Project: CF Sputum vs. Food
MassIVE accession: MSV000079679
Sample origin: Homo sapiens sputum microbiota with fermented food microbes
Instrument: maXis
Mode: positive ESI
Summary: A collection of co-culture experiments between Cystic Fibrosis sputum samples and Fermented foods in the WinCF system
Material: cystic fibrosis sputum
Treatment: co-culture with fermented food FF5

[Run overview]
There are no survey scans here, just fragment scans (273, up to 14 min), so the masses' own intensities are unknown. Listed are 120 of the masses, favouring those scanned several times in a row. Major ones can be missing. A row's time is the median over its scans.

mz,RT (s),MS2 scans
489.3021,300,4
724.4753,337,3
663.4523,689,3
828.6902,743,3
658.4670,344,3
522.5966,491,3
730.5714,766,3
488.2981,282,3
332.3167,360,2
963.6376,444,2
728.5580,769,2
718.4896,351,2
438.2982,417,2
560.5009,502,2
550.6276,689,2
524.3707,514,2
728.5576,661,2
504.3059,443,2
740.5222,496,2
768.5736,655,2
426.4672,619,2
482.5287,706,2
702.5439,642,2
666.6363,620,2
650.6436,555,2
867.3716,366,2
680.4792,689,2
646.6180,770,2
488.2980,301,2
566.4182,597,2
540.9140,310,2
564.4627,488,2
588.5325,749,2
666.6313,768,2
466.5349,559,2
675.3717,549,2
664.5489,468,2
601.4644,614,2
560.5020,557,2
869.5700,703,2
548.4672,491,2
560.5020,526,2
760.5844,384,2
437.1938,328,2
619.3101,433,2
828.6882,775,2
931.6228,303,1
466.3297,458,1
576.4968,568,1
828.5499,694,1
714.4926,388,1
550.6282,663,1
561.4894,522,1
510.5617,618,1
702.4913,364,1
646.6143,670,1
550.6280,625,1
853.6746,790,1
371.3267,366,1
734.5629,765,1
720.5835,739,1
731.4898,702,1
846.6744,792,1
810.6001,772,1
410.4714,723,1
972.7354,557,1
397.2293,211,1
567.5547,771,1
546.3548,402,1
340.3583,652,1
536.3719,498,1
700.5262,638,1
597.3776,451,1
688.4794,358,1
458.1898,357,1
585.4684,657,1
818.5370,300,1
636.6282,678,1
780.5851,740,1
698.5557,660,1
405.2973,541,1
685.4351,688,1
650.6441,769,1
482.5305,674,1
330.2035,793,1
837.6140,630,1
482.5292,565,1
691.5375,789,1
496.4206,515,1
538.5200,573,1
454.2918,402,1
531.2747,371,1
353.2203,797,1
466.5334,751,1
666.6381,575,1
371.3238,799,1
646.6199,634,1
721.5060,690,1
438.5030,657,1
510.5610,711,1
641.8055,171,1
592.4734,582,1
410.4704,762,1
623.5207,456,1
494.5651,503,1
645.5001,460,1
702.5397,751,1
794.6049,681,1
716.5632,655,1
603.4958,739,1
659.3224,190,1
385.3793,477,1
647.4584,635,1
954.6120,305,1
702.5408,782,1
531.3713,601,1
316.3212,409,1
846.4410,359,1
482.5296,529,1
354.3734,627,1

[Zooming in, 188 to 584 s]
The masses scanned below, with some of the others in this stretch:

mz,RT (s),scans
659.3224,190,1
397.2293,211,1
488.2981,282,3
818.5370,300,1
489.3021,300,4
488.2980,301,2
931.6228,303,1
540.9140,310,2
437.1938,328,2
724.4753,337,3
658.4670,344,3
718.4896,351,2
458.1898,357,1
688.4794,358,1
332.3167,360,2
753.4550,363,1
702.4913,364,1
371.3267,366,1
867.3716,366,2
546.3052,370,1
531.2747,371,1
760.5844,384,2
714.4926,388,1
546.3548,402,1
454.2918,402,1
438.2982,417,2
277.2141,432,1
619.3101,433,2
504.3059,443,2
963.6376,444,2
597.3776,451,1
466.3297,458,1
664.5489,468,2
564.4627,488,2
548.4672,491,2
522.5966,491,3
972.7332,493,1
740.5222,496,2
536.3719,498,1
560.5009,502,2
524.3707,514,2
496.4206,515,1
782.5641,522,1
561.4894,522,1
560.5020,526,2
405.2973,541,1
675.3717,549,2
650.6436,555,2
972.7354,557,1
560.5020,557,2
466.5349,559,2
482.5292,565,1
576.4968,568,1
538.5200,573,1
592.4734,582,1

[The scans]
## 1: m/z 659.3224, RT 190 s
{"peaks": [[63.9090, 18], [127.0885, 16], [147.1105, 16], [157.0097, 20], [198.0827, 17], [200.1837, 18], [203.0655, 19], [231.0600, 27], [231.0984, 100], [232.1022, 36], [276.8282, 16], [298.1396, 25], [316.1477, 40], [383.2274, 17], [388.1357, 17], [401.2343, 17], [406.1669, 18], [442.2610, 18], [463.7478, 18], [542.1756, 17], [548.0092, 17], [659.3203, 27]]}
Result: Not annotated.

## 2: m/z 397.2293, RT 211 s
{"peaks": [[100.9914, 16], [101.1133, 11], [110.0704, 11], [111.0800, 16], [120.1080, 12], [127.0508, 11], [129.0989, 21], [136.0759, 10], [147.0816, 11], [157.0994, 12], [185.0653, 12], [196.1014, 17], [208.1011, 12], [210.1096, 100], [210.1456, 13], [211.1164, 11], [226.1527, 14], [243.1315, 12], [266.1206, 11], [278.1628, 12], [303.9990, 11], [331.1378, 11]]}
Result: By mass alone: 136.0759 C8H10NO+.

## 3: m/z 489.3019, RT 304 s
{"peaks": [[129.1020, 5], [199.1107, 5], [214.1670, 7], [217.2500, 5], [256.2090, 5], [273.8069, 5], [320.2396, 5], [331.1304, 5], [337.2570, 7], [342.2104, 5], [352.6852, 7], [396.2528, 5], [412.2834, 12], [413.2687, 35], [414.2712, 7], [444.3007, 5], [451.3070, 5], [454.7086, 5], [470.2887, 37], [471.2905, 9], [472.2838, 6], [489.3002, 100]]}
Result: Best ion formula, uncertain: C26H43NNaO6+. What was isolated is the M+1 isotope of that ion.

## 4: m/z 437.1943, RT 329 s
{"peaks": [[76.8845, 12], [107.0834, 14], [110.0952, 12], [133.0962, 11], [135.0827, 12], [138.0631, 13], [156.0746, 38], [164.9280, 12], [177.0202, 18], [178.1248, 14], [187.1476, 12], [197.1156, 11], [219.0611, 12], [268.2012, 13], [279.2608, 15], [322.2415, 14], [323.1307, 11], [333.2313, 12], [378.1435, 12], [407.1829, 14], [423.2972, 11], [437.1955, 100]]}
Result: Best ion formula, uncertain: C24H30NaO6+. This scan alone may not settle the call.

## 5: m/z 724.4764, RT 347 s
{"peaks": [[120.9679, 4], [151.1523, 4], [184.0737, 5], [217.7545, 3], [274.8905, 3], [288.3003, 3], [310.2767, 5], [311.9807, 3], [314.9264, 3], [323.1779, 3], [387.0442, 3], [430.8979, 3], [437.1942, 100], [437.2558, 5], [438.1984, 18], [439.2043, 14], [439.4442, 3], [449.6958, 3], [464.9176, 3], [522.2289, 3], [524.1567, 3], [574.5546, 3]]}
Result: Formula candidates: C36H71NO11P+, score 0.30.

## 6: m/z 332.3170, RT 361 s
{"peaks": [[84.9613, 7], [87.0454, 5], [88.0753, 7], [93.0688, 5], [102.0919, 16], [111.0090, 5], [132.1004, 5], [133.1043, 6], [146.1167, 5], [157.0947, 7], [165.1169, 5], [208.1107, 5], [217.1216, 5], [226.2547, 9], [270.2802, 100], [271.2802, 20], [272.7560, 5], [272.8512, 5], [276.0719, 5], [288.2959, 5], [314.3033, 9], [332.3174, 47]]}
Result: Best ion formula, uncertain: C19H42NO3+. Confidence 0.59.
Peak formulas, by exact mass: 88.0753 C4H10NO+; 102.0919 C5H12NO+; 270.2802 C17H36NO+ loss of C2H6O2; 332.3174 precursor

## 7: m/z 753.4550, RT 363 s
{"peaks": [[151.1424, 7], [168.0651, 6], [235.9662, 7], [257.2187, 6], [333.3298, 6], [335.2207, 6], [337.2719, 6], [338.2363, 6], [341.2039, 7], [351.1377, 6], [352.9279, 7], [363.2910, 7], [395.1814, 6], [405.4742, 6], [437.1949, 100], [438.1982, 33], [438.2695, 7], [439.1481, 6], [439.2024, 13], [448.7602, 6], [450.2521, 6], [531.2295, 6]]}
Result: Best ion formula, uncertain: C42H66NaO10+. This scan alone may not settle the call. Confidence 0.75.
Peak formulas, by exact mass: 337.2719 C19H38NaO3+; 363.2910 C23H39O3+; 395.1814 C31H23+; 437.1949 C24H30NaO6+

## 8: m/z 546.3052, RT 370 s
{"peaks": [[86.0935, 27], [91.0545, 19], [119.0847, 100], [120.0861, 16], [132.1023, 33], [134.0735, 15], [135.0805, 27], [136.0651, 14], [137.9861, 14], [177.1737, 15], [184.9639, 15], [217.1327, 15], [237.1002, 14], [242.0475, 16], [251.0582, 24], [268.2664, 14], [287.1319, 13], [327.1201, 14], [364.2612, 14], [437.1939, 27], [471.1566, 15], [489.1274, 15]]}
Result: By mass alone: 132.1023 C6H14NO2+, 91.0545 C7H7+. Often a marker: 91.0545 (benzyl or tropylium); isomers are possible.

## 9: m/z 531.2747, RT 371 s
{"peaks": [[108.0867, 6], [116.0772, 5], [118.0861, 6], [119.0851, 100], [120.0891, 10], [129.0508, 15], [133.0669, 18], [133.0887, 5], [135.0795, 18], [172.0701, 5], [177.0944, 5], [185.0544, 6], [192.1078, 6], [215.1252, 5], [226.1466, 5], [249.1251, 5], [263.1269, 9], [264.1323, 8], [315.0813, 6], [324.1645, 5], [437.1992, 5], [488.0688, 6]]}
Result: By mass alone: 119.0851 C9H11+, 118.0861 C5H12NO2+.

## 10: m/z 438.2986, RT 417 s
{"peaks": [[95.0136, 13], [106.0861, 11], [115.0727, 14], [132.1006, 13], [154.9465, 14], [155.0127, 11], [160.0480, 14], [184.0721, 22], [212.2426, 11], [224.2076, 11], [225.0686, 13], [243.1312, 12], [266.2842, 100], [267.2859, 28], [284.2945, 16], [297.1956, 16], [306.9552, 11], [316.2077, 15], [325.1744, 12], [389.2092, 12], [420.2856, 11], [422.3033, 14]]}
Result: Best ion formula, uncertain: C21H45NO6P+.

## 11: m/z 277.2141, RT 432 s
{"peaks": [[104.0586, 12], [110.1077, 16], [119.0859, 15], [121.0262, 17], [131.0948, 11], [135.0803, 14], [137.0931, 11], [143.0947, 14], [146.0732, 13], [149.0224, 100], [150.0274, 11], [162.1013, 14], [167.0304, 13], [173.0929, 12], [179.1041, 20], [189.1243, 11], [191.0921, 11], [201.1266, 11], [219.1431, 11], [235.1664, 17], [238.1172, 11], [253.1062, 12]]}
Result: Neutral losses: C3H6 to 235.1664.

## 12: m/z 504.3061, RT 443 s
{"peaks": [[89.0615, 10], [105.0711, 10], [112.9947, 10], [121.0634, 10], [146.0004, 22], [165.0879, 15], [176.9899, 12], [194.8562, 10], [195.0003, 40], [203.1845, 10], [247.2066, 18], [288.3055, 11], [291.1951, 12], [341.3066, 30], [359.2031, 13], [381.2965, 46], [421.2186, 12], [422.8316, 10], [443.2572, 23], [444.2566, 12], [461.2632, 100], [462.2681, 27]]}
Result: Likely the lipid LPE 18:0 (C23H48NO7P, [M+Na]+). Confidence 0.75.
Peak formulas, by exact mass: 121.0634 C6H10NaO+; 146.0004 C4H5NO3P+; 165.0879 C8H14NaO2+; 247.2066 C17H27O+; 341.3066 C21H41O3+; 381.2965 C21H42NaO4+; 461.2632 C21H43NaO7P+ loss of C2H5N

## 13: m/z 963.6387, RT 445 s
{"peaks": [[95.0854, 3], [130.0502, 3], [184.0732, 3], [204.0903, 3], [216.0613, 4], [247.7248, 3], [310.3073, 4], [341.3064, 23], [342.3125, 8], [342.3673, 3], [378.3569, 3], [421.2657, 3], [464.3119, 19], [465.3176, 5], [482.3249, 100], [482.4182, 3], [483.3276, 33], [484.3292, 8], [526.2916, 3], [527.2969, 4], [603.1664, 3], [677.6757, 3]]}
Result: Elutes with scan 12, and together they fit one molecule, C23H48NO7P, as [M+Na]+ there and [2M+H]+ here. The ion is then C46H97N2O14P2+.
Peak formulas, by exact mass: 341.3064 C21H41O3+; 464.3119 C23H47NO6P+

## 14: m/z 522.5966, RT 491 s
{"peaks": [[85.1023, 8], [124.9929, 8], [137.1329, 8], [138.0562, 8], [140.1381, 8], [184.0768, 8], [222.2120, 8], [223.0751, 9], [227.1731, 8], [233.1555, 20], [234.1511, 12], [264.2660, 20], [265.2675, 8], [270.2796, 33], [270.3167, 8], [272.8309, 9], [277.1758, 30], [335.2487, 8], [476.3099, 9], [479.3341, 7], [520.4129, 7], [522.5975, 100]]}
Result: Best ion formula, uncertain: C36H76N+.

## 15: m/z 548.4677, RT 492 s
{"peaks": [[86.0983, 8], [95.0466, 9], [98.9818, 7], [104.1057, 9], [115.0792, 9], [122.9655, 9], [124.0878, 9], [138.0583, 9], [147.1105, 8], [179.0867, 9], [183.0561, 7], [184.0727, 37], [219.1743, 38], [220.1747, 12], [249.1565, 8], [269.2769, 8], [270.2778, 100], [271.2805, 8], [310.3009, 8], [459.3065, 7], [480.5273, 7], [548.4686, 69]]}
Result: Not annotated.

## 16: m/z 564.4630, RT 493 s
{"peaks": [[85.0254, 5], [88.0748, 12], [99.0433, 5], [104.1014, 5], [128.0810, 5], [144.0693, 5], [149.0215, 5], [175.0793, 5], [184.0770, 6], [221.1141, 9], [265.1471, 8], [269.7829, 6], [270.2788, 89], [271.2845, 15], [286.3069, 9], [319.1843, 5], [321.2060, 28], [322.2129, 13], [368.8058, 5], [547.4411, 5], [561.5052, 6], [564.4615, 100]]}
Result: Best ion formula, uncertain: C34H62NO5+. Confidence 0.57.
Peak formulas, by exact mass: 99.0433 C5H7O2+; 270.2788 C17H36NO+; 321.2060 C19H29O4+; 322.2129 C19H30O4+•; 564.4615 precursor

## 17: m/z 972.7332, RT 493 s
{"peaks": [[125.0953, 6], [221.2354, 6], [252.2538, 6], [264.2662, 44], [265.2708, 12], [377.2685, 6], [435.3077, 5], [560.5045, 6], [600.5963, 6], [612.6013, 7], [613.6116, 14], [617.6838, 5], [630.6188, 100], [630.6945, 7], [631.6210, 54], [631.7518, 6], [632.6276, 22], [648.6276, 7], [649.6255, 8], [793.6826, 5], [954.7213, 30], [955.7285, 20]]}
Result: C54H102NO13+; most likely C54H101NO13 as [M+H]+. No structure assigned. Confidence 0.93.
Peak formulas, by exact mass: 125.0953 C8H13O+; 377.2685 C23H37O4+; 560.5045 C36H66NO3+; 600.5963 C37H78NO4+; 613.6116 C39H81O4+; 630.6188 C42H80NO2+; 630.6945 C44H88N+; 648.6276 C42H82NO3+; 954.7213 C54H100NO12+ loss of H2O; 955.7285 C54H101NO12+•

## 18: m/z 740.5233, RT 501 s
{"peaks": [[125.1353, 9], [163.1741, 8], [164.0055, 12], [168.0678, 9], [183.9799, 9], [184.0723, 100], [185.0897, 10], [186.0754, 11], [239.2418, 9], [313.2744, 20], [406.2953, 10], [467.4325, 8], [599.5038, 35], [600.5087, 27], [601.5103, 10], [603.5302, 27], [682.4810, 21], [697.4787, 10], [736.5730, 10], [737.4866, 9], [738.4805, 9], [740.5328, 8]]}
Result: Composition C41H75NO8P+; not identified further.

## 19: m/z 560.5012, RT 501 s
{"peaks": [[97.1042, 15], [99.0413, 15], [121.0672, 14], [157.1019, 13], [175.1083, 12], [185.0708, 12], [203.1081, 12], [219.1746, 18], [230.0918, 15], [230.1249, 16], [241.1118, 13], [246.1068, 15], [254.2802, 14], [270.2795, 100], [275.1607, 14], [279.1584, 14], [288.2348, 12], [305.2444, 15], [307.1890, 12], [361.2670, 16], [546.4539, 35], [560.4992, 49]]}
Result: Best ion formula, uncertain: C34H67NNaO3+. This ion alone may not settle the call.

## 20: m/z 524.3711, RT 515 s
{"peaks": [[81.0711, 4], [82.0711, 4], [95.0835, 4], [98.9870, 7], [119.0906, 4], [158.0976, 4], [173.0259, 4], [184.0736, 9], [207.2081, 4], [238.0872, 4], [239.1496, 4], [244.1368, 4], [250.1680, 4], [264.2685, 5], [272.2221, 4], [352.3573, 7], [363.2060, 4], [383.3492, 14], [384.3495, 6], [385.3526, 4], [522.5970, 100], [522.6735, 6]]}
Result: Best ion formula, uncertain: C26H55NO7P+. Much of the strong signal is not assigned to this ion.

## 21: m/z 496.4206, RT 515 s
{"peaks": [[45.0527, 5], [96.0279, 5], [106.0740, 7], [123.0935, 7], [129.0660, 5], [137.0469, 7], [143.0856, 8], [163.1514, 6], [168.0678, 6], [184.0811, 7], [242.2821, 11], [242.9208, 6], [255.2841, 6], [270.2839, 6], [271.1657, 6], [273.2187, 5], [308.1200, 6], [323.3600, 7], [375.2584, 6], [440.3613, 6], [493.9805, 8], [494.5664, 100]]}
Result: By mass alone: 143.0856 C11H11+, 129.0660 C5H9N2O2+.

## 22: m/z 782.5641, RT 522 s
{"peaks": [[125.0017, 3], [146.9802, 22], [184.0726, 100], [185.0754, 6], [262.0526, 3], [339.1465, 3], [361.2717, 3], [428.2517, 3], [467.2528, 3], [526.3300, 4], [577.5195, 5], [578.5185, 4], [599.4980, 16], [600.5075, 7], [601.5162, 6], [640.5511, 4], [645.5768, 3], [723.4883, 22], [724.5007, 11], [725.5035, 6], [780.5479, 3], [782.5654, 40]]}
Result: Composition C42H82NNaO8P+; not identified further. Confidence 0.97.
Peak formulas, by exact mass: 526.3300 C26H50NNaO6P+; 600.5075 C33H72NNaO4P+; 601.5162 C37H70NaO4+; 782.5654 precursor

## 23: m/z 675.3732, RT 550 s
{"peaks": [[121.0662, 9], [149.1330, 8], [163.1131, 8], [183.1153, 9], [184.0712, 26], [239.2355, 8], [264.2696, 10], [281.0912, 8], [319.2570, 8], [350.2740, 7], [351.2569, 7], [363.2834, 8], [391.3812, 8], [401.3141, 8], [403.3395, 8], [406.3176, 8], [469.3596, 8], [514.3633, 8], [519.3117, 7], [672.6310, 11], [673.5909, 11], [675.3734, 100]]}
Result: By mass alone: 149.1330 C11H17+.

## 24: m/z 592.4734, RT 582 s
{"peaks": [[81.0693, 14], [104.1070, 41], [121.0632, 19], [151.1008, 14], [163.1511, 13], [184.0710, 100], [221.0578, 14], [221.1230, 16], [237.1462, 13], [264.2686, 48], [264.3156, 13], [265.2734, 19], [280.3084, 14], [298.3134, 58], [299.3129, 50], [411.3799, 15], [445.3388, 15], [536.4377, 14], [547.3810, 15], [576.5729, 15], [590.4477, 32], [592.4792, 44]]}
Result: By mass alone: 104.1070 C5H14NO+, 81.0693 C6H9+. Often a marker: 104.1070 (choline); isomers are possible.

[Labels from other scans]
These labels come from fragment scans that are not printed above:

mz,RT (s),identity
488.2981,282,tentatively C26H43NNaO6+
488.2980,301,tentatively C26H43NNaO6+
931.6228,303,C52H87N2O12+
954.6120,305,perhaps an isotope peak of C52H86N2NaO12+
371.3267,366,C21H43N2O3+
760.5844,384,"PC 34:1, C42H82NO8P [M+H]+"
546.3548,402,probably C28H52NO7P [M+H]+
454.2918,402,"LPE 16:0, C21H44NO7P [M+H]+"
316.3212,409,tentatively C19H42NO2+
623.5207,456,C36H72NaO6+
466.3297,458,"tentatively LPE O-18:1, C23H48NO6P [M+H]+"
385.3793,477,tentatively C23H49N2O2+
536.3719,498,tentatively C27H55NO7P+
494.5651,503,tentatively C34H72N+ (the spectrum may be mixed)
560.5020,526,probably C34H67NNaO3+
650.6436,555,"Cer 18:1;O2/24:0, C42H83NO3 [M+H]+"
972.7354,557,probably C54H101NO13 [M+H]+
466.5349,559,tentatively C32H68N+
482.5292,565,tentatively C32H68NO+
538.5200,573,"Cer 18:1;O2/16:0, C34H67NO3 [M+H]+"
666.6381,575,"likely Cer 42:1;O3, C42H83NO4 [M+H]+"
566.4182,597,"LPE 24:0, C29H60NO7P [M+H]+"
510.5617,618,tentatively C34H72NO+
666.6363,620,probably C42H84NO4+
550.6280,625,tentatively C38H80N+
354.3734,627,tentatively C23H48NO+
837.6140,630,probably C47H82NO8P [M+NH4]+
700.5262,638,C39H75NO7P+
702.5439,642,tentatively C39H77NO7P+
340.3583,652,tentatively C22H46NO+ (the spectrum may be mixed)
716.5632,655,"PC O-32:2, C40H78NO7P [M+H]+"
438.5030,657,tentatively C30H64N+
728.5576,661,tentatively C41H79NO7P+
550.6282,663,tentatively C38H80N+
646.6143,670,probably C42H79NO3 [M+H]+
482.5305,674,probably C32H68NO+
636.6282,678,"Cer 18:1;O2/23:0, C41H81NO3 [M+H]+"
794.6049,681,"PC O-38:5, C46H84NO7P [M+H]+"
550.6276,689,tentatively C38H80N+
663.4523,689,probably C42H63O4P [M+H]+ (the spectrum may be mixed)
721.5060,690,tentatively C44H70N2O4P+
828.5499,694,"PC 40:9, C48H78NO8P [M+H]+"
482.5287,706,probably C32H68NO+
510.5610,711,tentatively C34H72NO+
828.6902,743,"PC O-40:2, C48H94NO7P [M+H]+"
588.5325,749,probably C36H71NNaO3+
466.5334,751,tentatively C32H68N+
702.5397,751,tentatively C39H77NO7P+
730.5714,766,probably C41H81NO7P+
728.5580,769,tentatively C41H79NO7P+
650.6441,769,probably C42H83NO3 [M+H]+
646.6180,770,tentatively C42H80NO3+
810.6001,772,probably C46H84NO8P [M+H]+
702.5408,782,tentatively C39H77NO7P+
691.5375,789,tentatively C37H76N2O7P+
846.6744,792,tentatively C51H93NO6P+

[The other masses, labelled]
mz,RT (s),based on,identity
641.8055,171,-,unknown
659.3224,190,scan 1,unknown
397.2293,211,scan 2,unknown
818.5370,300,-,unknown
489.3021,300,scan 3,perhaps an isotope peak of C26H43NNaO6+
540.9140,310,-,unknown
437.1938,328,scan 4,tentatively C24H30NaO6+
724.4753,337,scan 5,unknown
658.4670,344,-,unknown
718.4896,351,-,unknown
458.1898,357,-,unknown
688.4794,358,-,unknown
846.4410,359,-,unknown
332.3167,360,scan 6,tentatively C19H42NO3+
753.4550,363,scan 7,tentatively C42H66NaO10+
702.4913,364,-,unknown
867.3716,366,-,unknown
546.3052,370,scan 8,unknown
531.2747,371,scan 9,unknown
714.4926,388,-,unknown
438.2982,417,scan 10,tentatively C21H45NO6P+
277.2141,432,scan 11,unknown
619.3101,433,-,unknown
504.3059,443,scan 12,"likely LPE 18:0, C23H48NO7P [M+Na]+"
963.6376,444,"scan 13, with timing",probably [2M+H]+ of the molecule that gives 504.3059 (likely LPE 18:0)
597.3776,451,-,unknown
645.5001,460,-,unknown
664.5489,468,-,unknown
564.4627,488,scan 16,tentatively C34H62NO5+
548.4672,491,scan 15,unknown
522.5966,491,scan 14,tentatively C36H76N+
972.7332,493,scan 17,probably C54H101NO13 [M+H]+
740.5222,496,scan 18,probably C41H75NO8P+
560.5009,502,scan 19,tentatively C34H67NNaO3+
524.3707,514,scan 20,tentatively C26H55NO7P+ (the spectrum may be mixed)
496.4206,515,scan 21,unknown
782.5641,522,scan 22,C42H82NNaO8P+
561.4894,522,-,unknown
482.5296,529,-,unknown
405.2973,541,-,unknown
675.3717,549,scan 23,unknown
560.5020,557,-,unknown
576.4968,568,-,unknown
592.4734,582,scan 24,unknown
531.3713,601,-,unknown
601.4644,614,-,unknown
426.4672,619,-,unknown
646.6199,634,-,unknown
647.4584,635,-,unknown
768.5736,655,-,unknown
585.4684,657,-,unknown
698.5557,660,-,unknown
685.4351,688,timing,probably [M+Na]+ of the molecule that gives 663.4523 (C42H63O4P)
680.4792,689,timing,probably [M+NH4]+ of the molecule that gives 663.4523 (C42H63O4P)
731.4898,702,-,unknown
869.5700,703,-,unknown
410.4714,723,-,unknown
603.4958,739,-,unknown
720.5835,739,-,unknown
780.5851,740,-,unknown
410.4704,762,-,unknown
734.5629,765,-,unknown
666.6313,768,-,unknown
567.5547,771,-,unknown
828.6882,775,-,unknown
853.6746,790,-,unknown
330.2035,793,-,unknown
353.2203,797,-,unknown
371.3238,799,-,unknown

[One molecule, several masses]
- At 443 s, 2 masses probably come from one molecule, likely LPE 18:0 (C23H48NO7P): 504.3059 [M+Na]+ and 963.6376 [2M+H]+.
- At 689 s, 3 masses probably come from one molecule, C42H63O4P: 663.4523 [M+H]+, 685.4351 [M+Na]+ and 680.4792 [M+NH4]+.